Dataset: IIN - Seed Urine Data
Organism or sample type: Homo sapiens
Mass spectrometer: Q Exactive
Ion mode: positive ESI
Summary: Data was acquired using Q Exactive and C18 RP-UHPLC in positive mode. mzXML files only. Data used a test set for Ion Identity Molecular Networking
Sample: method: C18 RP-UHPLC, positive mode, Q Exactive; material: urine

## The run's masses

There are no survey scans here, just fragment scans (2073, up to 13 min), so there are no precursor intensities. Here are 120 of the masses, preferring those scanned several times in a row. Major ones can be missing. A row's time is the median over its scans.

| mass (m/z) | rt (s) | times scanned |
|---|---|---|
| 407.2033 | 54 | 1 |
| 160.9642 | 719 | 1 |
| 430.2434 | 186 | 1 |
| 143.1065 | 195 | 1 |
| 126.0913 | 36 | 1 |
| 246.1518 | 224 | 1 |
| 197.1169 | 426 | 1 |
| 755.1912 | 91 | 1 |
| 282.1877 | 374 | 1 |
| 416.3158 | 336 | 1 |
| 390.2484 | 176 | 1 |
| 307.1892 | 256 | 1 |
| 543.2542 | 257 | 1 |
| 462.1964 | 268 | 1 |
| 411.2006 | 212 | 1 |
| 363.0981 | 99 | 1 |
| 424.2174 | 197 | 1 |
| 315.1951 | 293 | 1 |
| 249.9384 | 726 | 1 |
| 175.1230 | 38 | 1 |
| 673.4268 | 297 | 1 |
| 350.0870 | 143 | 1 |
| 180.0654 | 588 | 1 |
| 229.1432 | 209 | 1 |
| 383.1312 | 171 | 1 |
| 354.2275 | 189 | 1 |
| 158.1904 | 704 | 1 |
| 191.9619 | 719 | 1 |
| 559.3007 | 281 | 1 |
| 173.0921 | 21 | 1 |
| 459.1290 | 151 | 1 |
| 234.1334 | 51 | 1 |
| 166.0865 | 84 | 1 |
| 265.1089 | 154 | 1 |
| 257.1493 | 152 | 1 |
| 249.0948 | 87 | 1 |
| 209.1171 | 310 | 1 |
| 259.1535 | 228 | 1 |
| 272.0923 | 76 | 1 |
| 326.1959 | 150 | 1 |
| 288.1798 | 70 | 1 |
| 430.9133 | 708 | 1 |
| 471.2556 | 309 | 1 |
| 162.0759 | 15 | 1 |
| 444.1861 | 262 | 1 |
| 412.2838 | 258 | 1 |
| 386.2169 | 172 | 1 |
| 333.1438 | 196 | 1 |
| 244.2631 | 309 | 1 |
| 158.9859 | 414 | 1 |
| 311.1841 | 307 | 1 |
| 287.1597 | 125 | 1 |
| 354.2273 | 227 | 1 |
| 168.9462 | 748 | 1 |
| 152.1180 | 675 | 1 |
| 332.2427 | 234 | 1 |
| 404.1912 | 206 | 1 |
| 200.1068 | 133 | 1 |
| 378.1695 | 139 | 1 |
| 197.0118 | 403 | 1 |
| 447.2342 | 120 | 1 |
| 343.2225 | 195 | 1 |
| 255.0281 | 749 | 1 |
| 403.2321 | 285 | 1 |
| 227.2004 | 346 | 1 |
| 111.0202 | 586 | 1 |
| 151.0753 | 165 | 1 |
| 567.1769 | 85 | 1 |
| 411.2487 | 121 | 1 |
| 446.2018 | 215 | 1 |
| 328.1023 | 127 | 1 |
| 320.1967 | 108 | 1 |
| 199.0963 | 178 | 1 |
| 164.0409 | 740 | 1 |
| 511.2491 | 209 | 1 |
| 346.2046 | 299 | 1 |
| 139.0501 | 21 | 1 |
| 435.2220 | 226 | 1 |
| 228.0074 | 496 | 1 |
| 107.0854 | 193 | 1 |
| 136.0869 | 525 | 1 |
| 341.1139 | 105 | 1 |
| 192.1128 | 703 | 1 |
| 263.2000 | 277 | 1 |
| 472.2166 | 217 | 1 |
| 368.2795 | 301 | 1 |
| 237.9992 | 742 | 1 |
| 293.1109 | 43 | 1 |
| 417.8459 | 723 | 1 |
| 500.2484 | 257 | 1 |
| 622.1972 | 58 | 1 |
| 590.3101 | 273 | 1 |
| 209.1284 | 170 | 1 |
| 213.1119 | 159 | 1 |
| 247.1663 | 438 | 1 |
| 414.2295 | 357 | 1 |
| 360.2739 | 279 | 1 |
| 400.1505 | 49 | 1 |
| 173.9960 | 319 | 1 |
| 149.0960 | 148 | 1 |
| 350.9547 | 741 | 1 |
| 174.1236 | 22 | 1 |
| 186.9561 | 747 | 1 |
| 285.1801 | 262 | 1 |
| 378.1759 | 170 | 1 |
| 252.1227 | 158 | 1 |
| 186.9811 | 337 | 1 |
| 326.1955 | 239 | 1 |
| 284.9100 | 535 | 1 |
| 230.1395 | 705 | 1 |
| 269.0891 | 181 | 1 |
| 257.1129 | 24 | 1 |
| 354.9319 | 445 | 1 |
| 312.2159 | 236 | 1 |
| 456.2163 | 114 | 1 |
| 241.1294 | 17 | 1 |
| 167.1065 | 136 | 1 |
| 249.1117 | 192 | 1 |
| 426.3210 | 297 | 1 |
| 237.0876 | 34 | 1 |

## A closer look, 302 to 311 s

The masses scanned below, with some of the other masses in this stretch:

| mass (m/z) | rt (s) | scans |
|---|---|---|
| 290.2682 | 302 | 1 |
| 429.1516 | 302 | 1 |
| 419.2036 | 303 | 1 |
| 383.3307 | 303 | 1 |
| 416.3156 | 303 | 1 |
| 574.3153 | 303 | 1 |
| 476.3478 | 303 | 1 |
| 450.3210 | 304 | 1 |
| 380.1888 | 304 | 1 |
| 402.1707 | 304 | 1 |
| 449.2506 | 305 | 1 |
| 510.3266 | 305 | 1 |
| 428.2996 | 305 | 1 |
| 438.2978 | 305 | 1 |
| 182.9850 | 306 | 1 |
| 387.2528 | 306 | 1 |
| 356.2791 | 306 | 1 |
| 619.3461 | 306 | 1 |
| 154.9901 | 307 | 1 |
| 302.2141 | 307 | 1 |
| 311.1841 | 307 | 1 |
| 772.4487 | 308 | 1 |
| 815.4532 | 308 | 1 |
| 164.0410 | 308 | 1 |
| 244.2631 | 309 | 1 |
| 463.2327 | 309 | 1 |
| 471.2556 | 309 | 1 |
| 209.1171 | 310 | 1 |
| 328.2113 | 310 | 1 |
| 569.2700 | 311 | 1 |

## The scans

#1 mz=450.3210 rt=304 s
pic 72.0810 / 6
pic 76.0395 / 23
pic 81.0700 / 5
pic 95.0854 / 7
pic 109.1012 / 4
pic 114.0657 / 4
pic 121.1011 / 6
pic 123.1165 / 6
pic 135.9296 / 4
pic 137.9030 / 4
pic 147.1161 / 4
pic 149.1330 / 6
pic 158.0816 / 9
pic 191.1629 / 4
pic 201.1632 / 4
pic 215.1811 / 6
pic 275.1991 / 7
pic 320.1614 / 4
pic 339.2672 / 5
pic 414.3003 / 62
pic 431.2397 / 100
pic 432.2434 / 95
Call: Composition C26H44NO5+; not identified further.

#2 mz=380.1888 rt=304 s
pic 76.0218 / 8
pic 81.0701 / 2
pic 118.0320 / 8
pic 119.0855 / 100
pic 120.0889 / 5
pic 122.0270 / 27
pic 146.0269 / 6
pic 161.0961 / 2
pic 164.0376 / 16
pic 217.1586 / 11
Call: Ion C20H30NO4S+, likely [M+H]+ of C20H29NO4S; structure open.
Peak formulas, by exact mass:
- 76.0218 C2H6NS+
- 118.0320 C4H8NOS+
- 119.0855 C9H11+
- 122.0270 C3H8NO2S+
- 146.0269 C5H8NO2S+
- 164.0376 C5H10NO3S+
- 217.1586 C15H21O+

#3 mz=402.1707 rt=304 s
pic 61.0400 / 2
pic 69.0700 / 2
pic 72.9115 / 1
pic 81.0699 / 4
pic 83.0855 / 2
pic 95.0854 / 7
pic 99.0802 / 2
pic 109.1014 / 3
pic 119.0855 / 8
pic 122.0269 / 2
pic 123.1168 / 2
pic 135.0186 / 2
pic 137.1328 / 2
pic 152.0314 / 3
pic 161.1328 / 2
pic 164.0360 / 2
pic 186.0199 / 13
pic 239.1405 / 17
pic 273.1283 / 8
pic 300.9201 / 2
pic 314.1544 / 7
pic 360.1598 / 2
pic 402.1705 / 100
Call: Elutes with scan 2, and the two masses fit one molecule, C20H29NO4S, as [M+H]+ there and [M+Na]+ here. So this ion is probably C20H29NNaO4S+.
Peak formulas, by exact mass:
- 69.0700 C5H9+
- 81.0699 C6H9+
- 83.0855 C6H11+
- 95.0854 C7H11+
- 99.0802 C6H11O+
- 109.1014 C8H13+
- 119.0855 C9H11+
- 122.0269 C3H8NO2S+
- 123.1168 C9H15+
- 137.1328 C10H17+
- 152.0314 C5H7NNaO3+
- 161.1328 C12H17+
- 186.0199 C5H9NNaO3S+
- 239.1405 C15H20NaO+
- 273.1283 C15H22NaOS+
- 314.1544 C17H25NNaOS+
- 360.1598 C18H27NNaO3S+
- 402.1705 precursor

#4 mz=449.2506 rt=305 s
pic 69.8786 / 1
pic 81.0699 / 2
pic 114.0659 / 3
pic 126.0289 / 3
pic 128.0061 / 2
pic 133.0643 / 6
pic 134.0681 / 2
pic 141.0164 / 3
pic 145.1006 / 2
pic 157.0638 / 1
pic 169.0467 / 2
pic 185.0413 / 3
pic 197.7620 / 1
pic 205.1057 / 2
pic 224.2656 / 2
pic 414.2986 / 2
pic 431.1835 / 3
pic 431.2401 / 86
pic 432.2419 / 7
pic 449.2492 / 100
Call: Ion C23H38NaO7+, likely [M+Na]+ of C23H38O7; structure open.
Candidates for C23H38O7 [M+Na]+, with the chance of each:
- CCCCCC(O)C=CC1C2CC(OO2)C1CC=CCCCC(=O)OCC(O)CO 0.10
- 2-glyceryl-prostaglandin H2, CCCCCC(O)C=CC1C2CC(OO2)C1CC=CCCCC(=O)OC(CO)CO 0.07
- Prostaglandin E2-1-glyceryl ester, CCCCCC(O)C=CC1C(O)CC(=O)C1CC=CCCCC(=O)OCC(O)CO 0.05
- not listed 0.78
Peak formulas, by exact mass:
- 133.0643 C9H9O+
- 431.2401 C23H36NaO6+
- 449.2492 precursor

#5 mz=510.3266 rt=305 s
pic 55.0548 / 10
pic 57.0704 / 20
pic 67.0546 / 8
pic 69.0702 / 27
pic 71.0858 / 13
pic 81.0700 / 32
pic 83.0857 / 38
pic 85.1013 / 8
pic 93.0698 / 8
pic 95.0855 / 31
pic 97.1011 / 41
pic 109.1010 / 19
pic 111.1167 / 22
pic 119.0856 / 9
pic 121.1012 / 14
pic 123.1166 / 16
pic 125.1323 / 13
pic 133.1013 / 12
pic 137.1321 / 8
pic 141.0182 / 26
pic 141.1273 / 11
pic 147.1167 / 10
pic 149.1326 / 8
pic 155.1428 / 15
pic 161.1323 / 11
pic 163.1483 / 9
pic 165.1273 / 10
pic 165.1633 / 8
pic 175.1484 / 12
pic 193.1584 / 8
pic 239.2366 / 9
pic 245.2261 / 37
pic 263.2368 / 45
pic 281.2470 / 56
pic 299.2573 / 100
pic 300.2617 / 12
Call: Ion C24H48NO10+, likely [M+NH4]+ of C24H44O10; structure open.
Peak formulas, by exact mass:
- 55.0548 C4H7+
- 57.0704 C4H9+
- 67.0546 C5H7+
- 69.0702 C5H9+
- 71.0858 C5H11+
- 81.0700 C6H9+
- 83.0857 C6H11+
- 85.1013 C6H13+
- 93.0698 C7H9+
- 95.0855 C7H11+
- 97.1011 C7H13+
- 109.1010 C8H13+
- 111.1167 C8H15+
- 119.0856 C9H11+
- 121.1012 C9H13+
- 123.1166 C9H15+
- 125.1323 C9H17+
- 133.1013 C10H13+
- 137.1321 C10H17+
- 141.0182 C6H5O4+
- 141.1273 C9H17O+
- 147.1167 C11H15+
- 149.1326 C11H17+
- 155.1428 C10H19O+
- 161.1323 C12H17+
- 163.1483 C12H19+
- 165.1273 C11H17O+
- 165.1633 C12H21+
- 175.1484 C13H19+
- 193.1584 C13H21O+
- 239.2366 C16H31O+
- 245.2261 C18H29+
- 263.2368 C18H31O+
- 281.2470 C18H33O2+
- 299.2573 C18H35O3+

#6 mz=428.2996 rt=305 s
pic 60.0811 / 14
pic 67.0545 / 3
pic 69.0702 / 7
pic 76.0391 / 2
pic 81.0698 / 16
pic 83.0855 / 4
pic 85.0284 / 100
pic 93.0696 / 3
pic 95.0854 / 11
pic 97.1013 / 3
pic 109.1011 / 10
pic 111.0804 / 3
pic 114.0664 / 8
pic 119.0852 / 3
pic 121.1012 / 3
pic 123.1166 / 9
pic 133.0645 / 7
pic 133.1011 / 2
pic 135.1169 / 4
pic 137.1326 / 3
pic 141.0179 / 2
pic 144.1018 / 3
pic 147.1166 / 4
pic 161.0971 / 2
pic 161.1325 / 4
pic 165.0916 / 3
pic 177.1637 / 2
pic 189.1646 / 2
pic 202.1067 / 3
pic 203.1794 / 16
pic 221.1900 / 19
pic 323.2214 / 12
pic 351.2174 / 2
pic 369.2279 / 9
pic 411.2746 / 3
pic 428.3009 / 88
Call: Lipid: CAR 16:2;O2 (C23H41NO6, [M+H]+).
Peak formulas, by exact mass:
- 60.0811 C3H10N+
- 69.0702 C5H9+
- 81.0698 C6H9+
- 83.0855 C6H11+
- 85.0284 C4H5O2+
- 95.0854 C7H11+
- 109.1011 C8H13+
- 123.1166 C9H15+
- 133.0645 C9H9O+
- 147.1166 C11H15+
- 161.1325 C12H17+
- 203.1794 C15H23+
- 221.1900 C15H25O+
- 323.2214 C19H31O4+
- 369.2279 C20H33O6+
- 428.3009 precursor

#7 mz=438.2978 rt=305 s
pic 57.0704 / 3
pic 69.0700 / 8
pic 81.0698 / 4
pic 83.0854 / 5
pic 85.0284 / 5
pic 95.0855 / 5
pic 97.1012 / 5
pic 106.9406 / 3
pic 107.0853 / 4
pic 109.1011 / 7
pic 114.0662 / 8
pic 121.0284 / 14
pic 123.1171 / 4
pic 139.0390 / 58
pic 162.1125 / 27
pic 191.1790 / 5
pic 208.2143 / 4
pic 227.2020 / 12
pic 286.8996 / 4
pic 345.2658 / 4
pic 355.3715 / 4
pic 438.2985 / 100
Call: Composition C26H41NNaO3+; not identified further. Another ion of the same compound would help confirm this.
Peak formulas, by exact mass:
- 57.0704 C4H9+
- 69.0700 C5H9+
- 81.0698 C6H9+
- 83.0854 C6H11+
- 85.0284 C4H5O2+
- 95.0855 C7H11+
- 97.1012 C7H13+
- 107.0853 C8H11+
- 109.1011 C8H13+
- 121.0284 C7H5O2+
- 123.1171 C9H15+
- 139.0390 C7H7O3+
- 162.1125 C7H16NO3+
- 191.1790 C14H23+
- 438.2985 precursor

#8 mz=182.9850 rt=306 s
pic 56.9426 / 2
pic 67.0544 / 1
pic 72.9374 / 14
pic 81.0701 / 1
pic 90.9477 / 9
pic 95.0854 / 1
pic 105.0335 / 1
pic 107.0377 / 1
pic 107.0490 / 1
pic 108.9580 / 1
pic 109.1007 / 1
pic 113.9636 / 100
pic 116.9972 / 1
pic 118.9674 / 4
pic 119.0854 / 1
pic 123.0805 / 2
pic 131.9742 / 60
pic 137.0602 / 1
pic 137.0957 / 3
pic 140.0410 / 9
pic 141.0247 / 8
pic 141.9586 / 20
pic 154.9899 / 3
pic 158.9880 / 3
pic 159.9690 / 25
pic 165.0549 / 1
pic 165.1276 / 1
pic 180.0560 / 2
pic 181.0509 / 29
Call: Reads as inorganic or metal-containing ion.

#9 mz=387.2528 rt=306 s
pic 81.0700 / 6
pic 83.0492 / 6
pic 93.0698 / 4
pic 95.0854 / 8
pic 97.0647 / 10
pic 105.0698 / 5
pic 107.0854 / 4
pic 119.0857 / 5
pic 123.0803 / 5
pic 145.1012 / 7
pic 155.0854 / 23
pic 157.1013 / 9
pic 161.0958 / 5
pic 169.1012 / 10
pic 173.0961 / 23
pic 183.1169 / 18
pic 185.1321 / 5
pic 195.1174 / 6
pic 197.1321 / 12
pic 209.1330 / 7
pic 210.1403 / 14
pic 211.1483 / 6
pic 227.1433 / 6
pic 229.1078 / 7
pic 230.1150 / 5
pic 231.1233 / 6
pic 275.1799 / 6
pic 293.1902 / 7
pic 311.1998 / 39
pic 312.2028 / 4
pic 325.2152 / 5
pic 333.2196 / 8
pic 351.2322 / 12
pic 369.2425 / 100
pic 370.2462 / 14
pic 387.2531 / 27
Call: Composition C24H35O4+; not identified further.
Peak formulas, by exact mass:
- 81.0700 C6H9+
- 83.0492 C5H7O+
- 93.0698 C7H9+
- 95.0854 C7H11+
- 97.0647 C6H9O+
- 105.0698 C8H9+
- 107.0854 C8H11+
- 119.0857 C9H11+
- 123.0803 C8H11O+
- 145.1012 C11H13+
- 155.0854 C12H11+
- 157.1013 C12H13+
- 161.0958 C11H13O+
- 169.1012 C13H13+
- 173.0961 C12H13O+
- 183.1169 C14H15+
- 185.1321 C14H17+
- 195.1174 C15H15+
- 197.1321 C15H17+
- 209.1330 C16H17+
- 210.1403 C16H18+•
- 211.1483 C16H19+
- 227.1433 C16H19O+
- 275.1799 C21H23+
- 293.1902 C21H25O+
- 311.1998 C21H27O2+
- 325.2152 C22H29O2+
- 333.2196 C24H29O+
- 351.2322 C24H31O2+
- 369.2425 C24H33O3+
- 387.2531 precursor

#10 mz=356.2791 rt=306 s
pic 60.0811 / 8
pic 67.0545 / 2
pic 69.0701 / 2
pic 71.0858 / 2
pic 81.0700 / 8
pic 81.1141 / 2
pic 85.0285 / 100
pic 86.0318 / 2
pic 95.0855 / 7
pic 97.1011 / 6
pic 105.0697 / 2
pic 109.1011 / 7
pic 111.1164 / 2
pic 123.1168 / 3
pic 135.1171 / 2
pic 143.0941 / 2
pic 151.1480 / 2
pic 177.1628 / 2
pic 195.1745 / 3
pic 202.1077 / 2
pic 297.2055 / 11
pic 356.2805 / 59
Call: CAR 13:1, C20H37NO4, [M+H]+; acylcarnitine by its class-specific fragments. The chain is known only by its carbons and double bonds.
Peak formulas, by exact mass:
- 60.0811 C3H10N+
- 81.0700 C6H9+
- 85.0285 C4H5O2+
- 95.0855 C7H11+
- 97.1011 C7H13+
- 109.1011 C8H13+
- 297.2055 C17H29O4+
- 356.2805 precursor

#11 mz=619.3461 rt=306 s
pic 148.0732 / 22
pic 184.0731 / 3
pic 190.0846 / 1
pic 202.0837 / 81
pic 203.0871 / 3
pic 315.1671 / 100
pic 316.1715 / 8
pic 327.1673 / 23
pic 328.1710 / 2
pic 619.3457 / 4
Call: Likely Stercobilinogen, CCC1C(=O)NC(Cc2[nH]c(Cc3[nH]c(CC4NC(=O)C(C)C4CC)c(C)c3CCC(=O)O)c(CCC(=O)O)c2C)C1C (C33H48N4O6, [M+Na]+).
Candidates for C33H48N4O6 [M+Na]+, with the chance of each:
- Stercobilinogen, CCC1C(=O)NC(Cc2[nH]c(Cc3[nH]c(CC4NC(=O)C(C)C4CC)c(C)c3CCC(=O)O)c(CCC(=O)O)c2C)C1C 0.77
- not listed 0.23
Peak formulas, by exact mass:
- 148.0732 C7H11NNaO+
- 202.0837 C10H13NNaO2+
- 619.3457 precursor

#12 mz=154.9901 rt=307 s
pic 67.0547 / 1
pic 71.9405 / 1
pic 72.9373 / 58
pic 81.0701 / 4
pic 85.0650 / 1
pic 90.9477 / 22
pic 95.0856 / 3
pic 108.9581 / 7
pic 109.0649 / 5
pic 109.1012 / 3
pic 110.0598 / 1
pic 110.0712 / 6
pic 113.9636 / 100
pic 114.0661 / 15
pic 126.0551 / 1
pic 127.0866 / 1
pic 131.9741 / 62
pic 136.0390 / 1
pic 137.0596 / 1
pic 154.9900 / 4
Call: Reads as inorganic or metal-containing ion.

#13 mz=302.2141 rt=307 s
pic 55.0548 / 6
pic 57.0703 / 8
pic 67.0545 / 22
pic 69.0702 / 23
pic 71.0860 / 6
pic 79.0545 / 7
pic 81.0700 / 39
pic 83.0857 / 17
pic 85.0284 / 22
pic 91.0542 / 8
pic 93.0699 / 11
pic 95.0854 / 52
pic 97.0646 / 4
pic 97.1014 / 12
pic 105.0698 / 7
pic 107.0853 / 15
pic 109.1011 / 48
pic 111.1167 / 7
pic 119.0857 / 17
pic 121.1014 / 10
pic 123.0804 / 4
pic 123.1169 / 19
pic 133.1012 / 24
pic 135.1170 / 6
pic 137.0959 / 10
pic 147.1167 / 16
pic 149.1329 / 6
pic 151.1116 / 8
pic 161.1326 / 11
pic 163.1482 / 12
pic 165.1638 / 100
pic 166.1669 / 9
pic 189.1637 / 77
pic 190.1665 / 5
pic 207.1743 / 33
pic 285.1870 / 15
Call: Tentative composition C16H32NO2S+.
Peak formulas, by exact mass:
- 55.0548 C4H7+
- 57.0703 C4H9+
- 67.0545 C5H7+
- 69.0702 C5H9+
- 71.0860 C5H11+
- 79.0545 C6H7+
- 81.0700 C6H9+
- 83.0857 C6H11+
- 85.0284 C4H5O2+
- 91.0542 C7H7+
- 93.0699 C7H9+
- 95.0854 C7H11+
- 97.1014 C7H13+
- 105.0698 C8H9+
- 107.0853 C8H11+
- 109.1011 C8H13+
- 111.1167 C8H15+
- 119.0857 C9H11+
- 121.1014 C9H13+
- 123.1169 C9H15+
- 133.1012 C10H13+
- 135.1170 C10H15+
- 137.0959 C9H13O+
- 147.1167 C11H15+
- 149.1329 C11H17+
- 151.1116 C10H15O+
- 161.1326 C12H17+
- 163.1482 C12H19+
- 165.1638 C12H21+
- 189.1637 C14H21+
- 207.1743 C14H23O+
- 285.1870 C16H29O2S+

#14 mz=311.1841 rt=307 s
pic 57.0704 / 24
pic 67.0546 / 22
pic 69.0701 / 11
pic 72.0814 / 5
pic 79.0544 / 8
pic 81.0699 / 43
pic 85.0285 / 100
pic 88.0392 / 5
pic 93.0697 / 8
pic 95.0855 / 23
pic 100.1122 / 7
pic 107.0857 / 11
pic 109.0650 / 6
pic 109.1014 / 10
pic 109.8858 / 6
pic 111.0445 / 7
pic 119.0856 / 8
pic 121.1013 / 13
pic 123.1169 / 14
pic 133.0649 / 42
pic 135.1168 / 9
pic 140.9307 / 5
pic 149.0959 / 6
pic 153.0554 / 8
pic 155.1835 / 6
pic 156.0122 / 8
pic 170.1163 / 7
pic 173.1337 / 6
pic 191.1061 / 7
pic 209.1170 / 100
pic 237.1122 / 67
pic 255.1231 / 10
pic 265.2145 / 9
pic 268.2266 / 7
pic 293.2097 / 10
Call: Ion C17H27O5+, likely [M+H]+ of C17H26O5; structure open. This scan alone may not settle the call.
Peak formulas, by exact mass:
- 57.0704 C4H9+
- 67.0546 C5H7+
- 69.0701 C5H9+
- 79.0544 C6H7+
- 81.0699 C6H9+
- 85.0285 C4H5O2+
- 93.0697 C7H9+
- 95.0855 C7H11+
- 107.0857 C8H11+
- 109.0650 C7H9O+
- 109.1014 C8H13+
- 111.0445 C6H7O2+
- 119.0856 C9H11+
- 121.1013 C9H13+
- 123.1169 C9H15+
- 133.0649 C9H9O+
- 135.1168 C10H15+
- 149.0959 C10H13O+
- 153.0554 C8H9O3+
- 191.1061 C12H15O2+
- 209.1170 C12H17O3+
- 237.1122 C13H17O4+
- 255.1231 C13H19O5+

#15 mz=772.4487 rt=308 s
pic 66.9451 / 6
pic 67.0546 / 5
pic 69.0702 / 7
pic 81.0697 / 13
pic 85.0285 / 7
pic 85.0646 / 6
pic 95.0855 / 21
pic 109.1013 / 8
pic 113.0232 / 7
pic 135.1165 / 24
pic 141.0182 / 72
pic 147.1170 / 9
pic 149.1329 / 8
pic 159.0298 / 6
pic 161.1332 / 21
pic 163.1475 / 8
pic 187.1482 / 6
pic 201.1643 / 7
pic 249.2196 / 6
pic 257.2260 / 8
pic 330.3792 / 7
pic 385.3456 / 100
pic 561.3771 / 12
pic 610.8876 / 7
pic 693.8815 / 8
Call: Ion C39H66NO14+, likely [M+NH4]+ of C39H62O14; structure open.
Peak formulas, by exact mass:
- 67.0546 C5H7+
- 69.0702 C5H9+
- 81.0697 C6H9+
- 85.0285 C4H5O2+
- 85.0646 C5H9O+
- 95.0855 C7H11+
- 109.1013 C8H13+
- 113.0232 C5H5O3+
- 135.1165 C10H15+
- 141.0182 C6H5O4+
- 147.1170 C11H15+
- 149.1329 C11H17+
- 161.1332 C12H17+
- 163.1475 C12H19+
- 187.1482 C14H19+
- 201.1643 C15H21+
- 257.2260 C19H29+
- 385.3456 C27H45O+
- 561.3771 C33H53O7+

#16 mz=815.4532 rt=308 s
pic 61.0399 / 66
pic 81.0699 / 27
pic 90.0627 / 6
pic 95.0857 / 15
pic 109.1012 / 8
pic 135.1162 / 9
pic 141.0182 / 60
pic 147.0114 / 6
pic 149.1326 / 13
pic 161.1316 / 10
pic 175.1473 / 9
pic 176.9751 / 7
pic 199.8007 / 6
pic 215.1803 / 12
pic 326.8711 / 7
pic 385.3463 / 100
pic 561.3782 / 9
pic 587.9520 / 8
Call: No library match. No confident formula. By mass alone: 149.1326 C11H17+, 135.1162 C10H15+, 109.1012 C8H13+, 95.0857 C7H11+, 81.0699 C6H9+.

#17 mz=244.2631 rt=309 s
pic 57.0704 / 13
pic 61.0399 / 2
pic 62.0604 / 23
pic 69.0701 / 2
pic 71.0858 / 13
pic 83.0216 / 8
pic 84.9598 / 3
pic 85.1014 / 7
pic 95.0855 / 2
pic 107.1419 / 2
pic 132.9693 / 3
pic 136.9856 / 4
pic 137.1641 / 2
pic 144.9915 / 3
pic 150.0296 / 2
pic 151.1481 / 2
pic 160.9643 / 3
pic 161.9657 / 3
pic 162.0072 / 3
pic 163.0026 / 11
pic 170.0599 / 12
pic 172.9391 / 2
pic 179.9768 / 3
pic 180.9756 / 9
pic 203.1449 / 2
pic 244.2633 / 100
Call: Ion C15H34NO+, likely [M+H]+ of C15H33NO; structure open.

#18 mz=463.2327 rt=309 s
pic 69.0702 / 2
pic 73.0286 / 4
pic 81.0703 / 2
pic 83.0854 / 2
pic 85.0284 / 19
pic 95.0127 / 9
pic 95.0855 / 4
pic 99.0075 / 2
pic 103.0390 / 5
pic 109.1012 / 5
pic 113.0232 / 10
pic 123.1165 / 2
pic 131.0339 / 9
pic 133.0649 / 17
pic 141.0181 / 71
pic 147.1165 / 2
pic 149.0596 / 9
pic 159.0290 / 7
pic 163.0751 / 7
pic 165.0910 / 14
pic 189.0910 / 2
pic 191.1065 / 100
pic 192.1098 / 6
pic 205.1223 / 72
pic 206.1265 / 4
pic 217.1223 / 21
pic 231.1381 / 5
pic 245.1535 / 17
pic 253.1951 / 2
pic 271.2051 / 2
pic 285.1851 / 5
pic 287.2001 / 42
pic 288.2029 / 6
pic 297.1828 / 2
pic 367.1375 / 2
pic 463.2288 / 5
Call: Composition C25H35O8+; not identified further.
Peak formulas, by exact mass:
- 73.0286 C3H5O2+
- 85.0284 C4H5O2+
- 95.0127 C5H3O2+
- 103.0390 C4H7O3+
- 109.1012 C8H13+
- 113.0232 C5H5O3+
- 131.0339 C5H7O4+
- 133.0649 C9H9O+
- 141.0181 C6H5O4+
- 149.0596 C9H9O2+
- 159.0290 C6H7O5+
- 163.0751 C10H11O2+
- 165.0910 C10H13O2+
- 191.1065 C12H15O2+
- 205.1223 C13H17O2+
- 217.1223 C14H17O2+
- 231.1381 C15H19O2+
- 245.1535 C16H21O2+
- 285.1851 C19H25O2+
- 287.2001 C19H27O2+
- 463.2288 precursor

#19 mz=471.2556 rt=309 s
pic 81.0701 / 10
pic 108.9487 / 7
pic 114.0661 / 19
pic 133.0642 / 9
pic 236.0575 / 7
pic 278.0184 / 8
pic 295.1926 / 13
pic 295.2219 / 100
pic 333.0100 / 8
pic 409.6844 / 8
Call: Tentative composition C22H40NaO9+. Another ion of the same compound would help confirm this.

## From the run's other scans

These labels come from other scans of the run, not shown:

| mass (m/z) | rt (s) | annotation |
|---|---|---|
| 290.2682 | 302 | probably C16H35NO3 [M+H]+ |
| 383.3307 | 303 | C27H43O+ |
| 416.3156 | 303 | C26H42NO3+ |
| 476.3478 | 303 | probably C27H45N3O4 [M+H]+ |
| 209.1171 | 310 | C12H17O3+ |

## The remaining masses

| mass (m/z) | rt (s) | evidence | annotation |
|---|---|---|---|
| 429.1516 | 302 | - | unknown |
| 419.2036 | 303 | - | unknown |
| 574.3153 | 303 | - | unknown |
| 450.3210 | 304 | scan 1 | probably C26H44NO5+ |
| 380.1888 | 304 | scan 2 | probably C20H29NO4S [M+H]+ |
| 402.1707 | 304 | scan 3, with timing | probably [M+Na]+ of the molecule that gives 380.1888 (C20H29NO4S) |
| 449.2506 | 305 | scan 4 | probably C23H38O7 [M+Na]+ |
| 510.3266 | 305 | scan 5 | probably C24H44O10 [M+NH4]+ |
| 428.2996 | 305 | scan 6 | CAR 16:2;O2, C23H41NO6 [M+H]+ |
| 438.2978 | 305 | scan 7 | probably C26H41NNaO3+ |
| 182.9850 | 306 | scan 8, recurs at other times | probably an inorganic or metal-containing ion (perhaps background, or a peak's tail) |
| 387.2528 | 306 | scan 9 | C24H35O4+ |
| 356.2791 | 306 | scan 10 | CAR 13:1, C20H37NO4 [M+H]+ |
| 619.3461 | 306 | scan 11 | likely Stercobilinogen, C33H48N4O6 [M+Na]+ |
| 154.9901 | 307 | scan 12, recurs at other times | probably an inorganic or metal-containing ion (perhaps background, or a peak's tail) |
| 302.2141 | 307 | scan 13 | tentatively C16H32NO2S+ |
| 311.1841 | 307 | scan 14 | probably C17H26O5 [M+H]+ |
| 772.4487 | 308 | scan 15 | probably C39H62O14 [M+NH4]+ |
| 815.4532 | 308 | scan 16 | unknown |
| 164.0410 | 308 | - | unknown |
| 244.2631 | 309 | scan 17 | probably C15H33NO [M+H]+ |
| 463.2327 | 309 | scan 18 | C25H35O8+ |
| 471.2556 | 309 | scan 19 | tentatively C22H40NaO9+ |
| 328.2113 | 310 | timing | probably [M+NH4]+ of the molecule that gives 311.1841 (C17H26O5) |
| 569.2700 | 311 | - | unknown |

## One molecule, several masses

- At 304 s, 2 masses probably come from one molecule, C20H29NO4S: 380.1888 [M+H]+ and 402.1707 [M+Na]+.
- At 307 s, 2 masses probably come from one molecule, C17H26O5: 311.1841 [M+H]+ and 328.2113 [M+NH4]+.